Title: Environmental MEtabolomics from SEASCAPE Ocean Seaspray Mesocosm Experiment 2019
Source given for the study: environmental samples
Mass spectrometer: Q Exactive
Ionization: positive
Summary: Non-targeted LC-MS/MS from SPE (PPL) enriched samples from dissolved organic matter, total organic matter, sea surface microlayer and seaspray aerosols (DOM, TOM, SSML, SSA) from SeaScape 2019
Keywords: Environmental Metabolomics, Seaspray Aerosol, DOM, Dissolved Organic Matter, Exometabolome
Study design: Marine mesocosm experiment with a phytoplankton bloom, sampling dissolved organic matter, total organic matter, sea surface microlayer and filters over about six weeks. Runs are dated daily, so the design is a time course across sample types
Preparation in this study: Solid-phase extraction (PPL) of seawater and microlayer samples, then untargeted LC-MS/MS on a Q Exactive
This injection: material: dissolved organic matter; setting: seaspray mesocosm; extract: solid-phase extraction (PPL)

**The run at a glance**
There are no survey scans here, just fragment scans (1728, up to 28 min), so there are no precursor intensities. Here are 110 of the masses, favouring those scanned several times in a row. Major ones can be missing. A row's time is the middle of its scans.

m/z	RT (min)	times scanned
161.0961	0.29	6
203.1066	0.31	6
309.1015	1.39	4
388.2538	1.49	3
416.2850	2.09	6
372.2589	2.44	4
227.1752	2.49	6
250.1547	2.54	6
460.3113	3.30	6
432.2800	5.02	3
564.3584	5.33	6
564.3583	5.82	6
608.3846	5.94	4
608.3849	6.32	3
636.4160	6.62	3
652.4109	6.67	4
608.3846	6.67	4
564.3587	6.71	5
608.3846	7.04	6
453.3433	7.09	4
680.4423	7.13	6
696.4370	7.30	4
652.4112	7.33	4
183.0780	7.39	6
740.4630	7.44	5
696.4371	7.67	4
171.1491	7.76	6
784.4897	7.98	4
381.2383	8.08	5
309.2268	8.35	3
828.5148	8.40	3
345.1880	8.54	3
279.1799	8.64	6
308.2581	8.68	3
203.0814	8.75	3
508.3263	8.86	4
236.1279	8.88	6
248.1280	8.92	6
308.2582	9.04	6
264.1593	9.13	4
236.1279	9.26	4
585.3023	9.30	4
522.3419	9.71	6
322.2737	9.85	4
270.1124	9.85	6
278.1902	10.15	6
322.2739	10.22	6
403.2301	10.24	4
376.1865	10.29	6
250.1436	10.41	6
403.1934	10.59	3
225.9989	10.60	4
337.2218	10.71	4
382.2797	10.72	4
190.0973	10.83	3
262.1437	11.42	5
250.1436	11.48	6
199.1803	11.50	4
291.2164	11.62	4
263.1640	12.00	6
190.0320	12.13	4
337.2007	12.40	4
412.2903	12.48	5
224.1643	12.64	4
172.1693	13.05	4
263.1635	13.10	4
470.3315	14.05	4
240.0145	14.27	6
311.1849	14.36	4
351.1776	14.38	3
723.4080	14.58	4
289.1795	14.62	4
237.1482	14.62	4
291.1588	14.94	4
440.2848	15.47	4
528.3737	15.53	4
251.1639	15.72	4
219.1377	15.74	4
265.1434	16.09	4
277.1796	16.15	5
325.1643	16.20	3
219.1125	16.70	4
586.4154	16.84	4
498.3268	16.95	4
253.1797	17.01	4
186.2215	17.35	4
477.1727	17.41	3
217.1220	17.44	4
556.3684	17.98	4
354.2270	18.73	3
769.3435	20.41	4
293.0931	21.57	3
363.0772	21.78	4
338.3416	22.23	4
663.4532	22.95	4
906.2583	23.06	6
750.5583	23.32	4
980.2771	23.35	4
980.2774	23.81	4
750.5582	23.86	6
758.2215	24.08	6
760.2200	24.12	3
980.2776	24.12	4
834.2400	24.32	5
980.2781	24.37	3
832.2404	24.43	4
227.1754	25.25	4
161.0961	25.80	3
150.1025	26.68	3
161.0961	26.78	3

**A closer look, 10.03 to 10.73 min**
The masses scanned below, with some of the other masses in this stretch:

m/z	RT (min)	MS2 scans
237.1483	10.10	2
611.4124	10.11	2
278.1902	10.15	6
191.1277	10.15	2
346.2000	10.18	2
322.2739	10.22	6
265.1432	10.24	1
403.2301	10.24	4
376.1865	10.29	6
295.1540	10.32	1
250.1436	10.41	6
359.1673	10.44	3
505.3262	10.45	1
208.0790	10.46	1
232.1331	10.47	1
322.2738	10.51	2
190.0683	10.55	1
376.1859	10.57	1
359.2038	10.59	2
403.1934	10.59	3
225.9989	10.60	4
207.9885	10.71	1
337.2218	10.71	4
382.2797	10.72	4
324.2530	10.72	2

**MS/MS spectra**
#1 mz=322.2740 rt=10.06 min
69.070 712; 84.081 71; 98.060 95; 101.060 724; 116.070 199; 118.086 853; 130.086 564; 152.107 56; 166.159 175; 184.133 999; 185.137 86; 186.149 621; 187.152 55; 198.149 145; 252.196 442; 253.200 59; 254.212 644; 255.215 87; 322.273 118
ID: Likely formula C20H35NO2 ([M+H]+, ion C20H36NO2+).
Peaks:
322.273 C20H36NO2+ (precursor)
254.212 C15H28NO2+ (C5H8 lost)
252.196 C15H26NO2+ (C5H10 lost)
198.149 C11H20NO2+
186.149 C10H20NO2+
184.133 C10H18NO2+
166.159 C11H20N+
152.107 C9H14NO+
130.086 C6H12NO2+
118.086 C5H12NO2+
116.070 C5H10NO2+
101.060 C5H9O2+
98.060 C5H8NO+
84.081 C5H10N+
69.070 C5H9+

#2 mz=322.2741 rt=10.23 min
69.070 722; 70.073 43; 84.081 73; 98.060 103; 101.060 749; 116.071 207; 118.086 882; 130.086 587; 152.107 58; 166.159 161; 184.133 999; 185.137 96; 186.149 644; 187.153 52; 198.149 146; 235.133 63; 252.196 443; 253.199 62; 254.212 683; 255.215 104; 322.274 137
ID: Likely formula C20H35NO2 ([M+H]+, ion C20H36NO2+).
Peaks:
322.274 C20H36NO2+ (precursor)
254.212 C15H28NO2+ (C5H8 lost)
252.196 C15H26NO2+ (C5H10 lost)
198.149 C11H20NO2+
186.149 C10H20NO2+
184.133 C10H18NO2+
166.159 C11H20N+
152.107 C9H14NO+
130.086 C6H12NO2+
118.086 C5H12NO2+
116.071 C5H10NO2+
101.060 C5H9O2+
98.060 C5H8NO+
84.081 C5H10N+
69.070 C5H9+

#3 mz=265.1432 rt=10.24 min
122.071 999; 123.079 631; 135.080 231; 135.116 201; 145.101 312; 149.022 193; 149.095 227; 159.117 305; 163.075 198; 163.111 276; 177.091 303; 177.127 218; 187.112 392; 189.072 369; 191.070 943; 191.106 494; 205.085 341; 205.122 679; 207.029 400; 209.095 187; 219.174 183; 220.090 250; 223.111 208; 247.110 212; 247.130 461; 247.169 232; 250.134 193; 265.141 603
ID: Likely formula C15H20O4 ([M+H]+, ion C15H21O4+).
Peaks:
265.141 C15H21O4+ (precursor)
205.122 C13H17O2+ (C2H4O2 lost)
205.085 C12H13O3+ (C3H8O lost)
191.106 C12H15O2+ (C3H6O2 lost)
191.070 C11H11O3+ (C4H10O lost)
187.112 C13H15O+ (C2H6O3 lost)
177.127 C12H17O+ (C3H4O3 lost)
177.091 C11H13O2+ (C4H8O2 lost)
163.111 C11H15O+
163.075 C10H11O2+
159.117 C12H15+
149.095 C10H13O+
149.022 C8H5O3+
145.101 C11H13+
135.116 C10H15+
135.080 C9H11O+
123.079 C8H11O+

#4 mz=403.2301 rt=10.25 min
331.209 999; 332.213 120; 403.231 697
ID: Likely formula C18H36O8 ([M+Na]+, ion C18H36NaO8+).
Peaks:
403.231 C18H36NaO8+ (precursor)
331.209 C15H32NaO6+ (C3H4O2 lost)

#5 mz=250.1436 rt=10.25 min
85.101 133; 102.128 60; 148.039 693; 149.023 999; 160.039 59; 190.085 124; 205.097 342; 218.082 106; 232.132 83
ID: Ion formula C14H20NO3+; adduct and structure open. Likely class: Benzene and substituted derivatives.
Peaks:
232.132 C14H18NO2+ (H2O lost)
190.085 C11H12NO2+ (C3H8O lost)
149.023 C8H5O3+
148.039 C8H6NO2+
102.128 C6H16N+
85.101 C6H13+

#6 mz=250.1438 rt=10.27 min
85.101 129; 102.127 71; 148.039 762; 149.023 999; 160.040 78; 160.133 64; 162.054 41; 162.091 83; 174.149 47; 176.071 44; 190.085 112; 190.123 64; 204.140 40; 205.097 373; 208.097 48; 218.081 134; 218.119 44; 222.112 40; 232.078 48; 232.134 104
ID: Ion formula C14H20NO3+; adduct and structure open. Likely class: Benzene and substituted derivatives.
Peaks:
232.134 C14H18NO2+ (H2O lost)
222.112 C12H16NO3+ (C2H4 lost)
208.097 C11H14NO3+ (C3H6 lost)
190.123 C12H16NO+ (C2H4O2 lost)
190.085 C11H12NO2+ (C3H8O lost)
176.071 C10H10NO2+ (C4H10O lost)
162.091 C10H12NO+ (C4H8O2 lost)
162.054 C9H8NO2+ (C5H12O lost)
149.023 C8H5O3+
148.039 C8H6NO2+
102.127 C6H16N+
85.101 C6H13+

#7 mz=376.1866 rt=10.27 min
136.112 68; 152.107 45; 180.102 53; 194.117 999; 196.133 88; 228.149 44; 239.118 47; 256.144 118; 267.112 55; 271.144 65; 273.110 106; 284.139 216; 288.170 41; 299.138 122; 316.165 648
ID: Ion formula C19H26N3O5+; adduct and structure open.
Peaks:
316.165 C17H22N3O3+ (C2H4O2 lost)
299.138 C17H19N2O3+ (C2H7NO2 lost)
288.170 C16H22N3O2+ (C3H4O3 lost)
284.139 C16H18N3O2+ (C3H8O3 lost)
273.110 C14H15N3O3+•
271.144 C16H19N2O2+
267.112 C16H15N2O2+
256.144 C15H18N3O+
239.118 C15H15N2O+
228.149 C14H18N3+
196.133 C11H18NO2+
194.117 C11H16NO2+
180.102 C10H14NO2+
152.107 C9H14NO+
136.112 C9H14N+

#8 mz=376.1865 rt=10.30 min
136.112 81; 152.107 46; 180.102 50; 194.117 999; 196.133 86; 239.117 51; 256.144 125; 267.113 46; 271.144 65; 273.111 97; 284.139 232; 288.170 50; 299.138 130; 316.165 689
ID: Ion formula C19H26N3O5+; adduct and structure open.
Peaks:
316.165 C17H22N3O3+ (C2H4O2 lost)
299.138 C17H19N2O3+ (C2H7NO2 lost)
288.170 C16H22N3O2+ (C3H4O3 lost)
284.139 C16H18N3O2+ (C3H8O3 lost)
271.144 C16H19N2O2+
267.113 C16H15N2O2+
256.144 C15H18N3O+
239.117 C15H15N2O+
196.133 C11H18NO2+
194.117 C11H16NO2+
180.102 C10H14NO2+
152.107 C9H14NO+
136.112 C9H14N+

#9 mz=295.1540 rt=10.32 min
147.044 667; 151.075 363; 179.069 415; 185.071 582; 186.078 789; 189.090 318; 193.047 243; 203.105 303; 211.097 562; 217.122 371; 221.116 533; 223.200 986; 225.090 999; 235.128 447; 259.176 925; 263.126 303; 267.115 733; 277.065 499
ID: Ion formula probably C16H23O5+.

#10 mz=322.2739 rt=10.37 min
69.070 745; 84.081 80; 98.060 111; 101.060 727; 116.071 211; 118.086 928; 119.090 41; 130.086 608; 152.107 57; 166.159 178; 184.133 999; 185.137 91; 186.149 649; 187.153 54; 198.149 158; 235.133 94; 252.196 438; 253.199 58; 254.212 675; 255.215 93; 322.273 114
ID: Likely formula C20H35NO2 ([M+H]+, ion C20H36NO2+).
Peaks:
322.273 C20H36NO2+ (precursor)
254.212 C15H28NO2+ (C5H8 lost)
252.196 C15H26NO2+ (C5H10 lost)
198.149 C11H20NO2+
186.149 C10H20NO2+
184.133 C10H18NO2+
166.159 C11H20N+
152.107 C9H14NO+
130.086 C6H12NO2+
118.086 C5H12NO2+
116.071 C5H10NO2+
101.060 C5H9O2+
98.060 C5H8NO+
84.081 C5H10N+
69.070 C5H9+

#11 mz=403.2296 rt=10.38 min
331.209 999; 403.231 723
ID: Likely formula C18H36O8 ([M+Na]+, ion C18H36NaO8+).
Chance of each structure for C18H36O8 [M+Na]+:
CCC(C)COCCOCCOCCOCCOCCOCCC(=O)O: 0.29
CCCCCOCCOCCOCCOCCOCCOCCC(=O)O: 0.16
CC(O)COC(C)COC(C)COC(C)COC(C)COCCC(=O)O: 0.06
not listed: 0.49
Peaks:
403.231 C18H36NaO8+ (precursor)
331.209 C15H32NaO6+ (C3H4O2 lost)

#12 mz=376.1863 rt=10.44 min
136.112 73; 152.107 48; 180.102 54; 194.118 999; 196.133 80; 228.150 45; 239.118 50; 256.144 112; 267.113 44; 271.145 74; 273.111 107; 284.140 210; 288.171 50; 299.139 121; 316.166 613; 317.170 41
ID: Ion formula C19H26N3O5+; adduct and structure open.
Peaks:
316.166 C17H22N3O3+ (C2H4O2 lost)
299.139 C17H19N2O3+ (C2H7NO2 lost)
288.171 C16H22N3O2+ (C3H4O3 lost)
284.140 C16H18N3O2+ (C3H8O3 lost)
273.111 C16H17O4+
271.145 C16H19N2O2+
267.113 C16H15N2O2+
256.144 C15H18N3O+
228.150 C14H18N3+
196.133 C11H18NO2+
194.118 C11H16NO2+
180.102 C10H14NO2+
152.107 C9H14NO+
136.112 C9H14N+

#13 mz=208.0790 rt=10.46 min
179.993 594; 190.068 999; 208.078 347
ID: Likely formula C11H13NOS ([M+H]+, ion C11H14NOS+). Likely class: Benzothiazoles.
Peaks:
208.078 C11H14NOS+ (precursor)
190.068 C11H12NS+ (H2O lost)

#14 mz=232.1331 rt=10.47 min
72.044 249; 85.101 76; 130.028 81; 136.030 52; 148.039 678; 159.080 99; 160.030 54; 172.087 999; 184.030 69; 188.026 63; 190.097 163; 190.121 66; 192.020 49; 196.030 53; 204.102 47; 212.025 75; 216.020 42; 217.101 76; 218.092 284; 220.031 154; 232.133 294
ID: Likely formula C14H17NO2 ([M+H]+, ion C14H18NO2+).

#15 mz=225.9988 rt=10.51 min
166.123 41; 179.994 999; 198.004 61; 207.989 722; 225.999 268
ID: [M+H]+ of C9H7NO2S2, probably 2-(1,3-benzothiazol-2-ylsulfanyl)acetic acid, O=C(O)CSc1nc2ccccc2s1. Likely class: Benzothiazoles.
Chance of each structure for C9H7NO2S2 [M+H]+:
2-(1,3-benzothiazol-2-ylsulfanyl)acetic acid, O=C(O)CSc1nc2ccccc2s1: 0.79
not listed: 0.21
Peaks:
225.999 C9H8NO2S2+ (precursor)
207.989 C9H6NOS2+ (H2O lost)
198.004 C8H8NOS2+ (CO lost)
179.994 C8H6NS2+ (CH2O2 lost)

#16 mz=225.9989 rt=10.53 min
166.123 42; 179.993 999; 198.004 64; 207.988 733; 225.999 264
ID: [M+H]+ of C9H7NO2S2, probably 2-(1,3-benzothiazol-2-ylsulfanyl)acetic acid, O=C(O)CSc1nc2ccccc2s1. Likely class: Benzothiazoles.
Chance of each structure for C9H7NO2S2 [M+H]+:
2-(1,3-benzothiazol-2-ylsulfanyl)acetic acid, O=C(O)CSc1nc2ccccc2s1: 0.79
not listed: 0.21
Peaks:
225.999 C9H8NO2S2+ (precursor)
207.988 C9H6NOS2+ (H2O lost)
198.004 C8H8NOS2+ (CO lost)
179.993 C8H6NS2+ (CH2O2 lost)

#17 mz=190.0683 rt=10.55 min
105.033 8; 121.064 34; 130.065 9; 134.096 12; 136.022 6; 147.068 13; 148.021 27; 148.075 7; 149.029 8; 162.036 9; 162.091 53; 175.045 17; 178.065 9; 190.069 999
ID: Likely formula C11H11NS ([M+H]+, ion C11H12NS+).

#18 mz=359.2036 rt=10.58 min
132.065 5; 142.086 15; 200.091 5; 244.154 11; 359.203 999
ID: Ion formula C16H32NaO7+; adduct and structure open. Another ion of the same compound would help confirm this.

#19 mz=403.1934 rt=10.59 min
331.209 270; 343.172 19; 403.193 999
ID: Likely formula C17H32O9 ([M+Na]+, ion C17H32NaO9+). Another ion of the same compound would help confirm this.
Peaks:
403.193 C17H32NaO9+ (precursor)
343.172 C15H28NaO7+ (C2H4O2 lost)
331.209 C15H32NaO6+ (C2O3 lost)

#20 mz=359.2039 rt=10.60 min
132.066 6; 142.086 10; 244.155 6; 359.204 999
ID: Ion formula C16H32NaO7+; adduct and structure open. Another ion of the same compound would help confirm this.

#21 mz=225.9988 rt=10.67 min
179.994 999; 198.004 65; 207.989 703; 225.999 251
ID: [M+H]+ of C9H7NO2S2, probably 2-(1,3-benzothiazol-2-ylsulfanyl)acetic acid, O=C(O)CSc1nc2ccccc2s1. Likely class: Benzothiazoles.
Chance of each structure for C9H7NO2S2 [M+H]+:
2-(1,3-benzothiazol-2-ylsulfanyl)acetic acid, O=C(O)CSc1nc2ccccc2s1: 0.79
not listed: 0.21
Peaks:
225.999 C9H8NO2S2+ (precursor)
207.989 C9H6NOS2+ (H2O lost)
198.004 C8H8NOS2+ (CO lost)
179.994 C8H6NS2+ (CH2O2 lost)

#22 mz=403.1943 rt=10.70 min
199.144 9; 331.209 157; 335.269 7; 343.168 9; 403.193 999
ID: Ion formula probably C17H32NaO9+. Another ion of the same compound would help confirm this.
Peaks:
403.193 C17H32NaO9+ (precursor)
331.209 C15H32NaO6+ (C2O3 lost)

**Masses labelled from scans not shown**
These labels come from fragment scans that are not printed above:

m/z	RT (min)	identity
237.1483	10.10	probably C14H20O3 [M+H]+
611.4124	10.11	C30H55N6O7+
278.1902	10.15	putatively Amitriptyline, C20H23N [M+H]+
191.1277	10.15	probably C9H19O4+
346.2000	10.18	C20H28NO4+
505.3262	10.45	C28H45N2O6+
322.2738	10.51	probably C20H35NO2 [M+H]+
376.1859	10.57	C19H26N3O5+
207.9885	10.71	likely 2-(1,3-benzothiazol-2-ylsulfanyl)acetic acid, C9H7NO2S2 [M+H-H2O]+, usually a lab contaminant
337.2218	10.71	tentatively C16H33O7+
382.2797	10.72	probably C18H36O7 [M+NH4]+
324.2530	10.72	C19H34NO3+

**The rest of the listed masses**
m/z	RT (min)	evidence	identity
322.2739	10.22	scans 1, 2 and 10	probably C20H35NO2 [M+H]+
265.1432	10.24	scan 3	probably C15H20O4 [M+H]+
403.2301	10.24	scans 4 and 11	probably C18H36O8 [M+Na]+
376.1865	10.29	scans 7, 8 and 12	C19H26N3O5+
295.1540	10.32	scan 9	tentatively C16H23O5+
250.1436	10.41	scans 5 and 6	C14H20NO3+
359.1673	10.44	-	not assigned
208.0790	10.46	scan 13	probably C11H13NOS [M+H]+
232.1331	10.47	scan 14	probably C14H17NO2 [M+H]+
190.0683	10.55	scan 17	probably C11H11NS [M+H]+
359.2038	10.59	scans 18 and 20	probably C16H32NaO7+
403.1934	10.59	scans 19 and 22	probably C17H32O9 [M+Na]+
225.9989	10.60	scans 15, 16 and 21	likely 2-(1,3-benzothiazol-2-ylsulfanyl)acetic acid, C9H7NO2S2 [M+H]+, usually a lab contaminant